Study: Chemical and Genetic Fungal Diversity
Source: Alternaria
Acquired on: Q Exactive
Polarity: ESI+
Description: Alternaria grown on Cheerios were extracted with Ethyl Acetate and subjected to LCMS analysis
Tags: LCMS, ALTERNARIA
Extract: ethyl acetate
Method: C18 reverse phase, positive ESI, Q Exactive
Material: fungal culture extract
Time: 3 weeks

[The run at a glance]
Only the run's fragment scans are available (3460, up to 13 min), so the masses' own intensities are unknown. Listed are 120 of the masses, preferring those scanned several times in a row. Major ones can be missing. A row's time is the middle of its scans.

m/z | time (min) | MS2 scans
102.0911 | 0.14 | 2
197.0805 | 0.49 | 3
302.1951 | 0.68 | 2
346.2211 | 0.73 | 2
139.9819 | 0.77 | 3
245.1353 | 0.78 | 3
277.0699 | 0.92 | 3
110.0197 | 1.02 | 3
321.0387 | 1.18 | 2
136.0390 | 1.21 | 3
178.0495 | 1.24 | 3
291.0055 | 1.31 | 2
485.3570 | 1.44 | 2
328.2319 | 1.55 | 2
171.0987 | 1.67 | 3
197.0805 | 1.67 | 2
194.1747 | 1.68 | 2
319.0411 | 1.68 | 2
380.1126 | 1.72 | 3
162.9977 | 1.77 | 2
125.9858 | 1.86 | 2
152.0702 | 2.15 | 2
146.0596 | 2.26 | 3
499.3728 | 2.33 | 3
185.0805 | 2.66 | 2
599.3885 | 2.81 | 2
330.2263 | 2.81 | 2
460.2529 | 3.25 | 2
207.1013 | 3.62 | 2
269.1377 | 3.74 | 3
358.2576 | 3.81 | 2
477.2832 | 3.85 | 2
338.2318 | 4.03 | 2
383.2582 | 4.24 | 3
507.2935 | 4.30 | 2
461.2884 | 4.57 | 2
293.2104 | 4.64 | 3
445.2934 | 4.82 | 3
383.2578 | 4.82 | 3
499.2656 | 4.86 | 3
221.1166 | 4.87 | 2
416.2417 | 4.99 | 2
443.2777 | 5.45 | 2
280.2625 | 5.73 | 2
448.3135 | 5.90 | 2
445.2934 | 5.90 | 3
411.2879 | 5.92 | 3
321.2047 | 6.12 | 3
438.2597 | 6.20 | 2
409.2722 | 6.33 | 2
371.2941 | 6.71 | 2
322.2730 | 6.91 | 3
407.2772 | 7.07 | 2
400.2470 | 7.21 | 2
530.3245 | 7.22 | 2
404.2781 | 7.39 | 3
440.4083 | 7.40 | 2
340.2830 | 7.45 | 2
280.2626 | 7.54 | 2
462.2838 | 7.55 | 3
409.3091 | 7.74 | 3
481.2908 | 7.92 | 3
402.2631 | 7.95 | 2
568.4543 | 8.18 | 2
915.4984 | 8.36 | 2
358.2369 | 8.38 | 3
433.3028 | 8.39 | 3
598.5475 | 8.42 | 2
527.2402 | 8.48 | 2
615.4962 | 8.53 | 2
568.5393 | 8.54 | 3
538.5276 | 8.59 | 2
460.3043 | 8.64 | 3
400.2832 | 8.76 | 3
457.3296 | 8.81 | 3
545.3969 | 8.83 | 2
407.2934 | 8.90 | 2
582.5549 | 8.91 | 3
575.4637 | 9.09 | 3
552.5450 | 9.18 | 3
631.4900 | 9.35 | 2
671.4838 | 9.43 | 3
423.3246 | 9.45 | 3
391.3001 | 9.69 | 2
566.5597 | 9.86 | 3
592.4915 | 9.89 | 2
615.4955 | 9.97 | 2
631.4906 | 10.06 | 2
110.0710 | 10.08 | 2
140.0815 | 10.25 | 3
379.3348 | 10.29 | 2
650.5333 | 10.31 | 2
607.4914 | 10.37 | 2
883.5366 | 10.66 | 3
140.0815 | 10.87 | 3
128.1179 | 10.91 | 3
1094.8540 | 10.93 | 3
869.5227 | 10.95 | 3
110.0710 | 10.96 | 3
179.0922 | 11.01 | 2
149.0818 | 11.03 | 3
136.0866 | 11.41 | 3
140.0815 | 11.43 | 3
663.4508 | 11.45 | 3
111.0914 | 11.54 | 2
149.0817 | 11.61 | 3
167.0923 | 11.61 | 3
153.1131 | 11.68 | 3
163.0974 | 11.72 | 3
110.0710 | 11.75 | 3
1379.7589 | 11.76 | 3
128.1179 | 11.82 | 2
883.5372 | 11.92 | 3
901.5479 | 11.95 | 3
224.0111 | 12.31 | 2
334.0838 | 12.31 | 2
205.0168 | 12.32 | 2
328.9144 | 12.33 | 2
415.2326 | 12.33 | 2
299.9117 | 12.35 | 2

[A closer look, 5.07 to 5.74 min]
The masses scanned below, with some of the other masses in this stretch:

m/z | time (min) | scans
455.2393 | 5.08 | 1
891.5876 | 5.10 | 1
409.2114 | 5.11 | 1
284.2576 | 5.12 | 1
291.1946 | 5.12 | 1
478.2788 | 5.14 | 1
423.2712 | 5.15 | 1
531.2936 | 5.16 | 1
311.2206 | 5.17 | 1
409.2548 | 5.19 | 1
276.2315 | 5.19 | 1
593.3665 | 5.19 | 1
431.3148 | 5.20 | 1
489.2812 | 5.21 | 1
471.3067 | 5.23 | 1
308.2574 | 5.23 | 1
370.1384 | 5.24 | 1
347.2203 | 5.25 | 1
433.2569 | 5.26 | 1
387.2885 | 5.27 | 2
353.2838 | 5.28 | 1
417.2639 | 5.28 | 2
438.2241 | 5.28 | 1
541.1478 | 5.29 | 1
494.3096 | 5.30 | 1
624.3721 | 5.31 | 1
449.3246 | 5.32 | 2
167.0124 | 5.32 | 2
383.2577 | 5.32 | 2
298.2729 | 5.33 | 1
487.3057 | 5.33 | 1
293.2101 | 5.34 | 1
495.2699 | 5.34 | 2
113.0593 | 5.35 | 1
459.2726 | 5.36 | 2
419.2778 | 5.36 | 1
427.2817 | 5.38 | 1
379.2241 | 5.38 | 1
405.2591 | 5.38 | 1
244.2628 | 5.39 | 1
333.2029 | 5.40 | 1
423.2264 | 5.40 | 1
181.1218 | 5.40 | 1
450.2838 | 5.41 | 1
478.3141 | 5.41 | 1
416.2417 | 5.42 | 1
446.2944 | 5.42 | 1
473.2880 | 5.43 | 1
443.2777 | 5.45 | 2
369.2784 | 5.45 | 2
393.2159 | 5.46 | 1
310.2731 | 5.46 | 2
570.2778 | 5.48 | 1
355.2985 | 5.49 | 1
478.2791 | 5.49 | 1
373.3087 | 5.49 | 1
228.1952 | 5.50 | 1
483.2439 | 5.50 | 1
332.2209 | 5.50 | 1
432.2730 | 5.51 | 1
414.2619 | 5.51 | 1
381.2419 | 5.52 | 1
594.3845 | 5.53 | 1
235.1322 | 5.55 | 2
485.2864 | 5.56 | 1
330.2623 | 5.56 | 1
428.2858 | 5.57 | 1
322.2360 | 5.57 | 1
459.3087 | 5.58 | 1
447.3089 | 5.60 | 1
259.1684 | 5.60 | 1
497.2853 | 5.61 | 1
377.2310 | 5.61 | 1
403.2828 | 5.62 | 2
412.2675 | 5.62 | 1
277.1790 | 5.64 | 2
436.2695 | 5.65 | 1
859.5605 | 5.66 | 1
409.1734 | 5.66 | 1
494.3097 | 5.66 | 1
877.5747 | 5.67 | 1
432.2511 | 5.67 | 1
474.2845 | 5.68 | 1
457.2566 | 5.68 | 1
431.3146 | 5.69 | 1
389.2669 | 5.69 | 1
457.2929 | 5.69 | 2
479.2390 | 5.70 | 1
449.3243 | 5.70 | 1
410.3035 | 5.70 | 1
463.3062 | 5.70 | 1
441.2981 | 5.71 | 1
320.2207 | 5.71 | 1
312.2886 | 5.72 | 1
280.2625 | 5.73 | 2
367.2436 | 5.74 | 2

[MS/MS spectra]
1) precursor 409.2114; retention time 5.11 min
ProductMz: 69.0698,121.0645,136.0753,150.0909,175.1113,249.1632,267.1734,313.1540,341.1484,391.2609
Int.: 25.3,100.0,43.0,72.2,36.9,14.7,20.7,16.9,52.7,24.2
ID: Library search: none. Tentative formulas, best first: C24H29N2O4+ 0.32. Neutral losses: C5H8 to 341.1484. By mass alone: 150.0909 C9H12NO+, 136.0753 C8H10NO+, 121.0645 C8H9O+, 69.0698 C5H9+.

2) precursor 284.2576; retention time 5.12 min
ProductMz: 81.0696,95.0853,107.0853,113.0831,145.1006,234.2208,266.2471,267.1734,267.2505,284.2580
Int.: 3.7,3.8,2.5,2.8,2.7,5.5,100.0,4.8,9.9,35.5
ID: C17H34NO2+; most likely C17H33NO2 as [M+H]+. No structure assigned.
Peak assignments: 234.2208: C16H28N+; 266.2471: C17H32NO+ (loss of H2O); 284.2580: precursor

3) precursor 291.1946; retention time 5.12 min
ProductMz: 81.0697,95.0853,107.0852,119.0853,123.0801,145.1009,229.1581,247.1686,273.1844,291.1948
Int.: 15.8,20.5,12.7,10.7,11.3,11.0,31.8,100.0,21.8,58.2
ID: Ion formula C18H27O3+; adduct and structure open.
Peak assignments: 81.0697: C6H9+; 95.0853: C7H11+; 107.0852: C8H11+; 119.0853: C9H11+; 123.0801: C8H11O+; 145.1009: C11H13+; 229.1581: C16H21O+ (loss of C2H6O2); 247.1686: C16H23O2+ (loss of C2H4O); 273.1844: C18H25O2+ (loss of H2O); 291.1948: precursor

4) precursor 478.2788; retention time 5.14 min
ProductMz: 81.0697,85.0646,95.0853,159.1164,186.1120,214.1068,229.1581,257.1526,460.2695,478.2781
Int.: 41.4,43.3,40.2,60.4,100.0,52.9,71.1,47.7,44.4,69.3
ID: Ion formula C26H40NO7+; adduct and structure open.
Peak assignments: 81.0697: C6H9+; 85.0646: C5H9O+; 95.0853: C7H11+; 159.1164: C12H15+; 186.1120: C9H16NO3+; 214.1068: C10H16NO4+; 229.1581: C16H21O+; 257.1526: C17H21O2+; 460.2695: C26H38NO6+ (loss of H2O); 478.2781: precursor

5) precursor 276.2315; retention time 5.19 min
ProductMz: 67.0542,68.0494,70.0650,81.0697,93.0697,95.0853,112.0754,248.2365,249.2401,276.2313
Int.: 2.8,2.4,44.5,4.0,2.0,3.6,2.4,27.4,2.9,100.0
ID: Ion formula C18H30NO+; adduct and structure open.
Peak assignments: 67.0542: C5H7+; 68.0494: C4H6N+; 70.0650: C4H8N+; 81.0697: C6H9+; 93.0697: C7H9+; 95.0853: C7H11+; 112.0754: C6H10NO+; 248.2365: C17H30N+ (loss of CO); 276.2313: precursor

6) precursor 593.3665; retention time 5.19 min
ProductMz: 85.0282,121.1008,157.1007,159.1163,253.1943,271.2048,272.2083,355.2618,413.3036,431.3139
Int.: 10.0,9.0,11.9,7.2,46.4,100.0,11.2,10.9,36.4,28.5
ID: C33H53O9+; most likely C33H52O9 as [M+H]+. No structure assigned. Likely class: Steroids and steroid derivatives.
Peak assignments: 85.0282: C4H5O2+; 157.1007: C12H13+; 159.1163: C12H15+; 253.1943: C19H25+; 271.2048: C19H27O+; 355.2618: C24H35O2+; 413.3036: C27H41O3+; 431.3139: C27H43O4+

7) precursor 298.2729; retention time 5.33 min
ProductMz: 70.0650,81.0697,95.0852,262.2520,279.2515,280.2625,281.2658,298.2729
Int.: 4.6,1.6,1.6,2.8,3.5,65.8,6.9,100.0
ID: A weak lead: SPB 18:2;O2, C18H35NO2, [M+H]+.
Peak assignments: 70.0650: C4H8N+; 262.2520: C18H32N+ (loss of 2 H2O); 280.2625: C18H34NO+ (loss of H2O); 298.2729: precursor

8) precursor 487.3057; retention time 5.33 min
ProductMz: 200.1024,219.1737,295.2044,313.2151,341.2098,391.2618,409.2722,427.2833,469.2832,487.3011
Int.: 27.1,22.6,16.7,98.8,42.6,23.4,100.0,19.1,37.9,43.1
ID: Best ion formula, uncertain: C29H43O6+. This scan alone may not settle the call.
Peak assignments: 219.1737: C15H23O+; 295.2044: C21H27O+; 313.2151: C21H29O2+; 341.2098: C22H29O3+; 391.2618: C27H35O2+; 409.2722: C27H37O3+ (loss of C2H6O3); 427.2833: C27H39O4+ (loss of C2H4O2); 487.3011: precursor

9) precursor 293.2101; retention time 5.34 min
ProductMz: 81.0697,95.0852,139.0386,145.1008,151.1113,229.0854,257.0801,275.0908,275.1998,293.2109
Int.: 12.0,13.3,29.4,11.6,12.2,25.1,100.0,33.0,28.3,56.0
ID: Ion formula C18H29O3+; adduct and structure open.

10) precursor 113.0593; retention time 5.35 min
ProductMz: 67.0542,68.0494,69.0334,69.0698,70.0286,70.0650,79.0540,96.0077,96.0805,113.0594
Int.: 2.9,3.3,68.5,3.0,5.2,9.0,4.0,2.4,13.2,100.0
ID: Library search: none. Formula: undetermined. By mass alone: 79.0540 C6H7+, 70.0286 C3H4NO+, 69.0334 C4H5O+.

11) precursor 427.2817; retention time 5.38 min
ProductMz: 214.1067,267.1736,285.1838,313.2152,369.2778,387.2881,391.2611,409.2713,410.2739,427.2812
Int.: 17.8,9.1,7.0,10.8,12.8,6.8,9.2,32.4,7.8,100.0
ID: Ion formula C27H39O4+; adduct and structure open. This scan alone may not settle the call.
Peak assignments: 267.1736: C19H23O+; 285.1838: C19H25O2+; 313.2152: C21H29O2+; 369.2778: C25H37O2+ (loss of C2H2O2); 391.2611: C27H35O2+ (loss of 2 H2O); 409.2713: C27H37O3+ (loss of H2O); 427.2812: precursor

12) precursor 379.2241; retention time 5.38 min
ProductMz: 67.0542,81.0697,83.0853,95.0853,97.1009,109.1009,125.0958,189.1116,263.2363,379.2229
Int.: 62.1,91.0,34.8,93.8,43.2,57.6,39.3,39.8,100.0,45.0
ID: Best ion formula, uncertain: C25H31O3+. This scan alone may not settle the call.
Peak assignments: 67.0542: C5H7+; 81.0697: C6H9+; 83.0853: C6H11+; 95.0853: C7H11+; 97.1009: C7H13+; 109.1009: C8H13+; 125.0958: C8H13O+; 379.2229: precursor
Candidates for C25H32O4 [M+H-H2O]+, with the chance of each: Melengestrol acetate, C=C1CC2C3C=C(C)C4=CC(=O)CCC4(C)C3CCC2(C)C1(OC(C)=O)C(C)=O, p=0.19; none of these, p=0.81

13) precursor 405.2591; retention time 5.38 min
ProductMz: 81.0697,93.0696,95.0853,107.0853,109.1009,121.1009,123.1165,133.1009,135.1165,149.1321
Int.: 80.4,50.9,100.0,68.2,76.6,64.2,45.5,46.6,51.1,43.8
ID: C22H38NaO5+; most likely C22H38O5 as [M+Na]+. No structure assigned. This scan alone may not settle the call.
Peak assignments: 81.0697: C6H9+; 93.0696: C7H9+; 95.0853: C7H11+; 107.0853: C8H11+; 109.1009: C8H13+; 123.1165: C9H15+; 133.1009: C10H13+; 135.1165: C10H15+; 149.1321: C11H17+

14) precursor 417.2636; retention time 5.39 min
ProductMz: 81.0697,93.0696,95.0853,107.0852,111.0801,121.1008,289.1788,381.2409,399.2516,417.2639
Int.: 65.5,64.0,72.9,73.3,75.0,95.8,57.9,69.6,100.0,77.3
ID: Best ion formula, uncertain: C25H37O5+. This scan alone may not settle the call.
Peak assignments: 81.0697: C6H9+; 93.0696: C7H9+; 95.0853: C7H11+; 107.0852: C8H11+; 111.0801: C7H11O+; 289.1788: C18H25O3+; 381.2409: C25H33O3+ (loss of 2 H2O); 399.2516: C25H35O4+ (loss of H2O); 417.2639: precursor

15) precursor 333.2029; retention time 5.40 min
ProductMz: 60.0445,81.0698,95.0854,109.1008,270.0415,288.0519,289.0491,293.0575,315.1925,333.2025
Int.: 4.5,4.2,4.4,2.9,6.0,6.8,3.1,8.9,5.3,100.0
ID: C18H30NaO4+; most likely C18H30O4 as [M+Na]+. No structure assigned.
Peak assignments: 81.0698: C6H9+; 95.0854: C7H11+; 109.1008: C8H13+; 315.1925: C18H28NaO3+ (loss of H2O); 333.2025: precursor

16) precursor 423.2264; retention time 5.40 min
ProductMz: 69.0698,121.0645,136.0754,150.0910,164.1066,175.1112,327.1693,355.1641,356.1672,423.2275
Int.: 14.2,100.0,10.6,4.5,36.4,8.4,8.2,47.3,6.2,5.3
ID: Likely Alternarizine B, COc1ccc(CC2C(=O)NC(Cc3ccc(OCC=C(C)C)cc3)C(=O)N2C)cc1 or a close isomer (C25H30N2O4, [M+H]+). Likely class: Carboxylic acids and derivatives.
Peak assignments: 69.0698: C5H9+; 121.0645: C8H9O+; 136.0754: C8H10NO+; 150.0910: C9H12NO+; 164.1066: C10H14NO+; 175.1112: C12H15O+; 327.1693: C19H23N2O3+ (loss of C6H8O); 355.1641: C20H23N2O4+ (loss of C5H8); 423.2275: precursor

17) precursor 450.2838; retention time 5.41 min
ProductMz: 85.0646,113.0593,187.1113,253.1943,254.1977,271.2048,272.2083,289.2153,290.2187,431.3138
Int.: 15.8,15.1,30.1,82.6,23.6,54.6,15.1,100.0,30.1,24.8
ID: C25H40NO6+; most likely C25H36O6 as [M+NH4]+. No structure assigned.
Peak assignments: 85.0646: C5H9O+; 113.0593: C6H9O2+; 187.1113: C13H15O+; 253.1943: C19H25+; 271.2048: C19H27O+; 289.2153: C19H29O2+

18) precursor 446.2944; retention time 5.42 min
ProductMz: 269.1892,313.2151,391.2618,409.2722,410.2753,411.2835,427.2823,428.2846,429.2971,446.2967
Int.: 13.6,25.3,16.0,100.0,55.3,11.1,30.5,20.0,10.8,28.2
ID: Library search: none. Formula: undetermined. Neutral losses: H2O to 428.2846.

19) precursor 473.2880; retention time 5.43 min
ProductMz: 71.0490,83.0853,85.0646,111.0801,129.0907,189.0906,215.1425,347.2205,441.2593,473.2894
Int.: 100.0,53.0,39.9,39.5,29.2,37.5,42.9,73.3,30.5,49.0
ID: Best ion formula, uncertain: C28H41O6+.
Peak assignments: 71.0490: C4H7O+; 83.0853: C6H11+; 85.0646: C5H9O+; 111.0801: C7H11O+; 129.0907: C7H13O2+; 189.0906: C12H13O2+; 215.1425: C15H19O+; 347.2205: C21H31O4+; 473.2894: precursor

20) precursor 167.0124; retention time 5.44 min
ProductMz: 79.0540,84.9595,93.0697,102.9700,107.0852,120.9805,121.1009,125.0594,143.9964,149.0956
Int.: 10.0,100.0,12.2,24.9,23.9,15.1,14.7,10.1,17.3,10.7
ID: Probably not a sample metabolite as such: calcium adduct ion, CaC5H7N2O2+.

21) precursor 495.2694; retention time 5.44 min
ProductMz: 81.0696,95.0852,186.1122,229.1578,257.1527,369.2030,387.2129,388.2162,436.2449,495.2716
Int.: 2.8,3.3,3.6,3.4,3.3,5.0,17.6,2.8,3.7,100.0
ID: C28H40NaO6+; most likely C28H40O6 as [M+Na]+. No structure assigned.
Peak assignments: 81.0696: C6H9+; 95.0852: C7H11+; 229.1578: C16H21O+; 257.1527: C17H21O2+; 369.2030: C21H30NaO4+; 387.2129: C21H32NaO5+; 495.2716: precursor

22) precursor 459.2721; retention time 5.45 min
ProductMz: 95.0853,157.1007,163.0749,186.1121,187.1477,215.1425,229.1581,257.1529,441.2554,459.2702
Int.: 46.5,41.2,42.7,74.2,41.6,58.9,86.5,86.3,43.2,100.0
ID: Best ion formula, uncertain: C27H39O6+. This scan alone may not settle the call.
Peak assignments: 95.0853: C7H11+; 157.1007: C12H13+; 163.0749: C10H11O2+; 187.1477: C14H19+; 215.1425: C15H19O+; 229.1581: C16H21O+; 257.1529: C17H21O2+; 459.2702: precursor

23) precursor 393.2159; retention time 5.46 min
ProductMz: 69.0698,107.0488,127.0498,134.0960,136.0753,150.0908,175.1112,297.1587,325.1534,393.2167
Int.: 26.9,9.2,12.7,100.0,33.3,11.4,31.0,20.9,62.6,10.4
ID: Likely Alternarizine A, CC(C)=CCOc1ccc(CC2NC(=O)C(Cc3ccccc3)N(C)C2=O)cc1 or a close isomer (C24H28N2O3, [M+H]+).
Peak assignments: 69.0698: C5H9+; 107.0488: C7H7O+; 127.0498: C5H7N2O2+; 134.0960: C9H12N+; 136.0753: C8H10NO+; 150.0908: C9H12NO+; 175.1112: C12H15O+; 297.1587: C18H21N2O2+ (loss of C6H8O); 325.1534: C19H21N2O3+ (loss of C5H8); 393.2167: precursor

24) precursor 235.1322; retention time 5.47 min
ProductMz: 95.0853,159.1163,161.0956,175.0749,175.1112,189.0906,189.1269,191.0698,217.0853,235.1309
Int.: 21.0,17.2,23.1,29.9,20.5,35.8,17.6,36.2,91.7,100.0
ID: Ion formula C14H19O3+; adduct and structure open.
Peak assignments: 95.0853: C7H11+; 159.1163: C12H15+ (loss of C2H4O3); 161.0956: C11H13O+ (loss of C3H6O2); 175.0749: C11H11O2+ (loss of C3H8O); 175.1112: C12H15O+ (loss of C2H4O2); 189.0906: C12H13O2+ (loss of C2H6O); 189.1269: C13H17O+ (loss of CH2O2); 191.0698: C11H11O3+ (loss of C3H8); 235.1309: precursor
Candidates for C14H18O3 [M+H]+, with the chance of each: Phomenin B, CC=C(C)C=C(C)c1cc(OC)c(C)c(=O)o1, p=0.10; CC=C(C)C=C(C)c1oc(=O)cc(OC)c1C, p=0.07; none of these, p=0.83

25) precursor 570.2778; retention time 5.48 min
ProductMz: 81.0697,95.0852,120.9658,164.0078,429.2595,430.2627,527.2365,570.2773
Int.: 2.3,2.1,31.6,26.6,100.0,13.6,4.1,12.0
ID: [M+Na]+ of C26H46NO9P, probably AKML D, CC1CCCC=CCCCCCCCCC(O)C(O)C2OC2C(OP(=O)(O)OCCN)CC=CC(=O)O1.
Peak assignments: 164.0078: C2H8NNaO4P+; 429.2595: C24H38NaO5+; 527.2365: C24H41NaO9P+ (loss of C2H5N); 570.2773: precursor
Candidates for C26H46NO9P [M+Na]+, with the chance of each: AKML D, CC1CCCC=CCCCCCCCCC(O)C(O)C2OC2C(OP(=O)(O)OCCN)CC=CC(=O)O1, p=0.73; none of these, p=0.27

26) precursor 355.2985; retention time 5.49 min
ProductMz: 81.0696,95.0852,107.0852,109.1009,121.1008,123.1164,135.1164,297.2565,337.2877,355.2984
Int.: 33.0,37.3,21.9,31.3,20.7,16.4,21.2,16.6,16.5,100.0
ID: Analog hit: 22R-hydroxycholesterol (LMST01010086) | CC(C)CCC(O)C(C)C1CCC2C3CC=C4CC(O)CCC4(C)C3CCC12C | [M+H-H2O]+ | delta -30.0470 | -C2H6. That gives C25H39O+. The formula is firmer than the structure.
Peak assignments: 81.0696: C6H9+; 95.0852: C7H11+; 107.0852: C8H11+; 109.1009: C8H13+; 123.1164: C9H15+; 135.1164: C10H15+; 337.2877: C25H37+ (loss of H2O); 355.2984: precursor

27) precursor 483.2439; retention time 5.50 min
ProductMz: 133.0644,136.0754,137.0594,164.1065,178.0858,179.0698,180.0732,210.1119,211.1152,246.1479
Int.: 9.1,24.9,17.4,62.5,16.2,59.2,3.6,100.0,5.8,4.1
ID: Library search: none. Formula: undetermined. By mass alone: 164.1065 C10H14NO+, 136.0754 C8H10NO+.

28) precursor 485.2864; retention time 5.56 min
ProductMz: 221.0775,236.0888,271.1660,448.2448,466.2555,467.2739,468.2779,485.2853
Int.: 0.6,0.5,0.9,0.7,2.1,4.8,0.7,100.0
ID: C27H42NaO6+; most likely C27H42O6 as [M+Na]+. No structure assigned. This scan alone may not settle the call.
Peak assignments: 221.0775: C10H14NaO4+; 271.1660: C16H24NaO2+; 467.2739: C27H40NaO5+ (loss of H2O); 485.2853: precursor

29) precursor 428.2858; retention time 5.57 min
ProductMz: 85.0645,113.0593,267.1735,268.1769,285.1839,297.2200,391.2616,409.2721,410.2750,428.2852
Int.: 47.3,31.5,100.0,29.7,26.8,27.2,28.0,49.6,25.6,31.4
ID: Ion formula C27H39O4+; adduct and structure open. What was isolated is the M+1 isotope of that ion.

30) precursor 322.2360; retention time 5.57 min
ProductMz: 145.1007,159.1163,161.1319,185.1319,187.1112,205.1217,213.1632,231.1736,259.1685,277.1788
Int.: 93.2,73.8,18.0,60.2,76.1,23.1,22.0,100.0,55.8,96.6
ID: Best ion formula, uncertain: C19H32NO3+.
Peak assignments: 145.1007: C11H13+; 159.1163: C12H15+; 161.1319: C12H17+; 205.1217: C13H17O2+; 213.1632: C16H21+; 231.1736: C16H23O+ (loss of C3H9NO2); 259.1685: C17H23O2+; 277.1788: C17H25O3+ (loss of C2H7N)

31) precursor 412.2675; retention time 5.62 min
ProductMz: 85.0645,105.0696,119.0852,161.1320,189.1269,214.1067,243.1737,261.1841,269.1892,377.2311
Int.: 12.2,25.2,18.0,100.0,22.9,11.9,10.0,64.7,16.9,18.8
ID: Best ion formula, uncertain: C22H38NO6+. This scan alone may not settle the call.
Peak assignments: 85.0645: C5H9O+; 105.0696: C8H9+; 119.0852: C9H11+; 161.1320: C12H17+; 189.1269: C13H17O+; 214.1067: C10H16NO4+; 261.1841: C17H25O2+; 269.1892: C19H25O+; 377.2311: C22H33O5+ (loss of H2O + NH3)

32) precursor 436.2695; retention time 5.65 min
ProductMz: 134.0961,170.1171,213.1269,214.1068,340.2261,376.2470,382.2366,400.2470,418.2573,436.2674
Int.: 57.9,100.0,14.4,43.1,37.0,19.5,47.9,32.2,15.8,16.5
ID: C24H38NO6+; most likely C24H37NO6 as [M+H]+. No structure assigned.
Peak assignments: 134.0961: C9H12N+; 170.1171: C9H16NO2+; 213.1269: C15H17O+; 214.1068: C10H16NO4+; 340.2261: C22H30NO2+; 376.2470: C22H34NO4+ (loss of C2H4O2); 382.2366: C24H32NO3+ (loss of 3 H2O); 400.2470: C24H34NO4+ (loss of 2 H2O); 418.2573: C24H36NO5+ (loss of H2O); 436.2674: precursor

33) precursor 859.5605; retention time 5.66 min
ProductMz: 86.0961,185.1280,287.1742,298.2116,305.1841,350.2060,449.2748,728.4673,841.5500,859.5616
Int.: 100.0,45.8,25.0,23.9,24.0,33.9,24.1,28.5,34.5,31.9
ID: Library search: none. Formula: undetermined. Neutral losses: H2O to 841.5500. By mass alone: 86.0961 C5H12N+.

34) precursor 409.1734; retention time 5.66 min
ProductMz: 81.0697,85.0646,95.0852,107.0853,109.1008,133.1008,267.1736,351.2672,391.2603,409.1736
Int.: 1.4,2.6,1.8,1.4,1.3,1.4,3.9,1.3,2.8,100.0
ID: Best ion formula, uncertain: C21H26N2NaO5+. This ion alone may not settle the call.
Peak assignments: 81.0697: C6H9+; 85.0646: C5H9O+; 95.0852: C7H11+; 107.0853: C8H11+; 109.1008: C8H13+; 133.1008: C10H13+; 267.1736: C19H23O+; 409.1736: precursor

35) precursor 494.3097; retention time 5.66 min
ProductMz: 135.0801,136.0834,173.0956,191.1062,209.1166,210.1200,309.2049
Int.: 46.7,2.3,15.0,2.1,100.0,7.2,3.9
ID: [M+NH4]+ of C27H40O7, probably CCCCOCCOCC(O)COc1ccc(C(C)(C)c2ccc(OCC(O)CO)cc2)cc1.
Peak assignments: 135.0801: C9H11O+; 173.0956: C12H13O+; 209.1166: C12H17O3+ (piece *C(C)(C)c1ccc(OCC(O)CO)cc1)
Candidates for C27H40O7 [M+NH4]+, with the chance of each: CCCCOCCOCC(O)COc1ccc(C(C)(C)c2ccc(OCC(O)CO)cc2)cc1, p=0.78; none of these, p=0.22

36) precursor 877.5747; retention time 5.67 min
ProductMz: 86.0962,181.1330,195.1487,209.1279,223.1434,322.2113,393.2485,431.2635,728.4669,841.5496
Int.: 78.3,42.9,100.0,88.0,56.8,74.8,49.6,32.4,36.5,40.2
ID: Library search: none. Formula: undetermined. By mass alone: 86.0962 C5H12N+.

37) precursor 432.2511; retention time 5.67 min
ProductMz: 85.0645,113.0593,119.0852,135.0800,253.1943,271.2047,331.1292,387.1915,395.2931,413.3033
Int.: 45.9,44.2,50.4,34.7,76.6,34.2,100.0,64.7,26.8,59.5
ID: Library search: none. Formula: undetermined. By mass alone: 135.0800 C9H11O+, 119.0852 C9H11+, 113.0593 C6H9O2+, 85.0645 C5H9O+.

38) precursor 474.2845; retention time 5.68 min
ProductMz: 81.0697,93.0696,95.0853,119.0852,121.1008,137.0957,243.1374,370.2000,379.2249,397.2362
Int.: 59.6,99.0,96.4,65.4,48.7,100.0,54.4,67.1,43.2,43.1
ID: Best ion formula, uncertain: C27H40NO6+. This ion alone may not settle the call.
Peak assignments: 81.0697: C6H9+; 93.0696: C7H9+; 95.0853: C7H11+; 119.0852: C9H11+; 137.0957: C9H13O+; 243.1374: C16H19O2+; 370.2000: C22H28NO4+; 379.2249: C25H31O3+; 397.2362: C25H33O4+ (loss of C2H7NO2)

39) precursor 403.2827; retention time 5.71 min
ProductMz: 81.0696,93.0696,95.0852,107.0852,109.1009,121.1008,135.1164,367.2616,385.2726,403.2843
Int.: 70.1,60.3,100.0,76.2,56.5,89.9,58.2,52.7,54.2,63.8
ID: Tentatively terpestacin, CC1=CCC2(C)C(=O)C(O)=C(C(C)CO)C2CC=C(C)C(O)CCC(C)=CCC1 (C25H38O4, [M+H]+).
Peak assignments: 81.0696: C6H9+; 93.0696: C7H9+; 95.0852: C7H11+; 107.0852: C8H11+; 109.1009: C8H13+; 135.1164: C10H15+; 367.2616: C25H35O2+ (loss of 2 H2O); 385.2726: C25H37O3+ (loss of H2O); 403.2843: precursor
Candidates for C25H38O4 [M+H]+, with the chance of each: terpestacin, CC1=CCC2(C)C(=O)C(O)=C(C(C)CO)C2CC=C(C)C(O)CCC(C)=CCC1, p=0.51; none of these, p=0.49

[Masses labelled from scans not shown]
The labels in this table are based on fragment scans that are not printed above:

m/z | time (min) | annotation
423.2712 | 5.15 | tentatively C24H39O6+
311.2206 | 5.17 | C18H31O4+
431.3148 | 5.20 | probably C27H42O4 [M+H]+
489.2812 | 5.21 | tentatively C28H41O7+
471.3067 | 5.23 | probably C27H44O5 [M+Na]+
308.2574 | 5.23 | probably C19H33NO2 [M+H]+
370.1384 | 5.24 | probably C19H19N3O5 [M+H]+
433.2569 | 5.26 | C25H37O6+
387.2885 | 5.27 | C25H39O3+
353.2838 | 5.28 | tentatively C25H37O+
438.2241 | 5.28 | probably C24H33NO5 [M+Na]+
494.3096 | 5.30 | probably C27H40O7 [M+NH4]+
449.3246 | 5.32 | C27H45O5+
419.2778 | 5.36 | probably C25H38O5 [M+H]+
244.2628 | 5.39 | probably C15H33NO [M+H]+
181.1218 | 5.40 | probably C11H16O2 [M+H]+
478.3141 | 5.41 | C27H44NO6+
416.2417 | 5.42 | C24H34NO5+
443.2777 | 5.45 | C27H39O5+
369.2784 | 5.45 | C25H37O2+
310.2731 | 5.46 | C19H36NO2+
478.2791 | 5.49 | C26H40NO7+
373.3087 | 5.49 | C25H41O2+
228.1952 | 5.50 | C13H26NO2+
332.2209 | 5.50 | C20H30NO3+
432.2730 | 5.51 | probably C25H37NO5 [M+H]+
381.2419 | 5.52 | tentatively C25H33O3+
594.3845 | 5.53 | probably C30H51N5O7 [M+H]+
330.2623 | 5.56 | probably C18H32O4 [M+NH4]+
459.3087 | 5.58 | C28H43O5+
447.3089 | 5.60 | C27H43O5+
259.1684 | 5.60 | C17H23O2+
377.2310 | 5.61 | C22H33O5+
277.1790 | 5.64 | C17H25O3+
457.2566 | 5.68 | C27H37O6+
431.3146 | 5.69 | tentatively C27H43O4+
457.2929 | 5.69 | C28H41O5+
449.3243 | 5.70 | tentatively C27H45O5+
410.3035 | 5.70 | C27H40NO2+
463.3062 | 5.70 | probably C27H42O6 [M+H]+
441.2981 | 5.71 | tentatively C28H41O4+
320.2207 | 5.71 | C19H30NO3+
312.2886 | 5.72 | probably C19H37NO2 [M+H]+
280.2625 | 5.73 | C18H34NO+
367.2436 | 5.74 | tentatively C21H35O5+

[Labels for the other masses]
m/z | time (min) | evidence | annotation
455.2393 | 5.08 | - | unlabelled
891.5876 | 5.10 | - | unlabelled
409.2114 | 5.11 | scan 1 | unlabelled
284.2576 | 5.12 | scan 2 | probably C17H33NO2 [M+H]+
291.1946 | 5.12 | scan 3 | C18H27O3+
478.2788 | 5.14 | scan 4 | C26H40NO7+
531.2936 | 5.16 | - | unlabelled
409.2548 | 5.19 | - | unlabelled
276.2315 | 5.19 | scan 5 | C18H30NO+
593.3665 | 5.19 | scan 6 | probably C33H52O9 [M+H]+
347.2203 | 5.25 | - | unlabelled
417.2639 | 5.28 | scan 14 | tentatively C25H37O5+
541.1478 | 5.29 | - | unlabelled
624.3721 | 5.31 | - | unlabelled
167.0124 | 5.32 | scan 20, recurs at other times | probably a calcium adduct ion (perhaps background, or a peak's tail)
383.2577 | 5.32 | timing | probably [M+H-2H2O]+ of the molecule that gives 419.2778 (C25H38O5)
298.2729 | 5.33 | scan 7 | tentatively SPB 18:2;O2, C18H35NO2 [M+H]+
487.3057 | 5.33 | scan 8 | tentatively C29H43O6+
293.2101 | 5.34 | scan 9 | probably C18H29O3+
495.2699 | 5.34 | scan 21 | probably C28H40O6 [M+Na]+
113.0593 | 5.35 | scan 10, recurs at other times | unlabelled (perhaps background, or a peak's tail)
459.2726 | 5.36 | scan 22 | tentatively C27H39O6+
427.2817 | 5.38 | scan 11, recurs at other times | probably C27H39O4+ (perhaps background, or a peak's tail)
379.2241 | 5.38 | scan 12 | tentatively C25H31O3+
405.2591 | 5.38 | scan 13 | probably C22H38O5 [M+Na]+
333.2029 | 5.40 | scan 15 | probably C18H30O4 [M+Na]+
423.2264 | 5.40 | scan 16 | likely Alternarizine B or an isomer, C25H30N2O4 [M+H]+
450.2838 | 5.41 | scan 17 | probably C25H36O6 [M+NH4]+
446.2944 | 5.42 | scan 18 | unlabelled
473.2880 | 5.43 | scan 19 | tentatively C28H41O6+
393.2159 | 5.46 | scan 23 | likely Alternarizine A or an isomer, C24H28N2O3 [M+H]+
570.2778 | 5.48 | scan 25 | likely AKML D, C26H46NO9P [M+Na]+
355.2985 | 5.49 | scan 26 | C25H39O+
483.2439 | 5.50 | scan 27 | unlabelled
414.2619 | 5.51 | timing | probably [M+H-H2O]+ of the molecule that gives 432.2730 (C25H37NO5)
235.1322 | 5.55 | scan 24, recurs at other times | C14H19O3+ (perhaps background, or a peak's tail)
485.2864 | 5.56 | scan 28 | probably C27H42O6 [M+Na]+
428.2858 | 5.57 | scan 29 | perhaps an isotope peak of C27H39O4+
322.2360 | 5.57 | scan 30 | tentatively C19H32NO3+
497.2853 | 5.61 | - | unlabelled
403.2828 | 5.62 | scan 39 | tentatively terpestacin, C25H38O4 [M+H]+
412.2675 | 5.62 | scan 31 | tentatively C22H38NO6+
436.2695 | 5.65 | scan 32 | probably C24H37NO6 [M+H]+
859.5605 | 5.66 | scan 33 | unlabelled
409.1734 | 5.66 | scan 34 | tentatively C21H26N2NaO5+
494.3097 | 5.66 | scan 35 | likely CCCCOCCOCC(O)COc1ccc(C(C)(C)c2ccc(OCC(O)CO)cc2)cc1, C27H40O7 [M+NH4]+, usually a lab contaminant
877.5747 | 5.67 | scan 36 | unlabelled
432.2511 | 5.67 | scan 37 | unlabelled
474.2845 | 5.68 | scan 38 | tentatively C27H40NO6+
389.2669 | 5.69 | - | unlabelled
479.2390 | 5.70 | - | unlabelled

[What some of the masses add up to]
- At 5.36 min, 2 masses probably come from one molecule, C25H38O5: 419.2778 [M+H]+ and 383.2577 [M+H-2H2O]+.
- At 5.51 min, 2 masses probably come from one molecule, C25H37NO5: 432.2730 [M+H]+ and 414.2619 [M+H-H2O]+.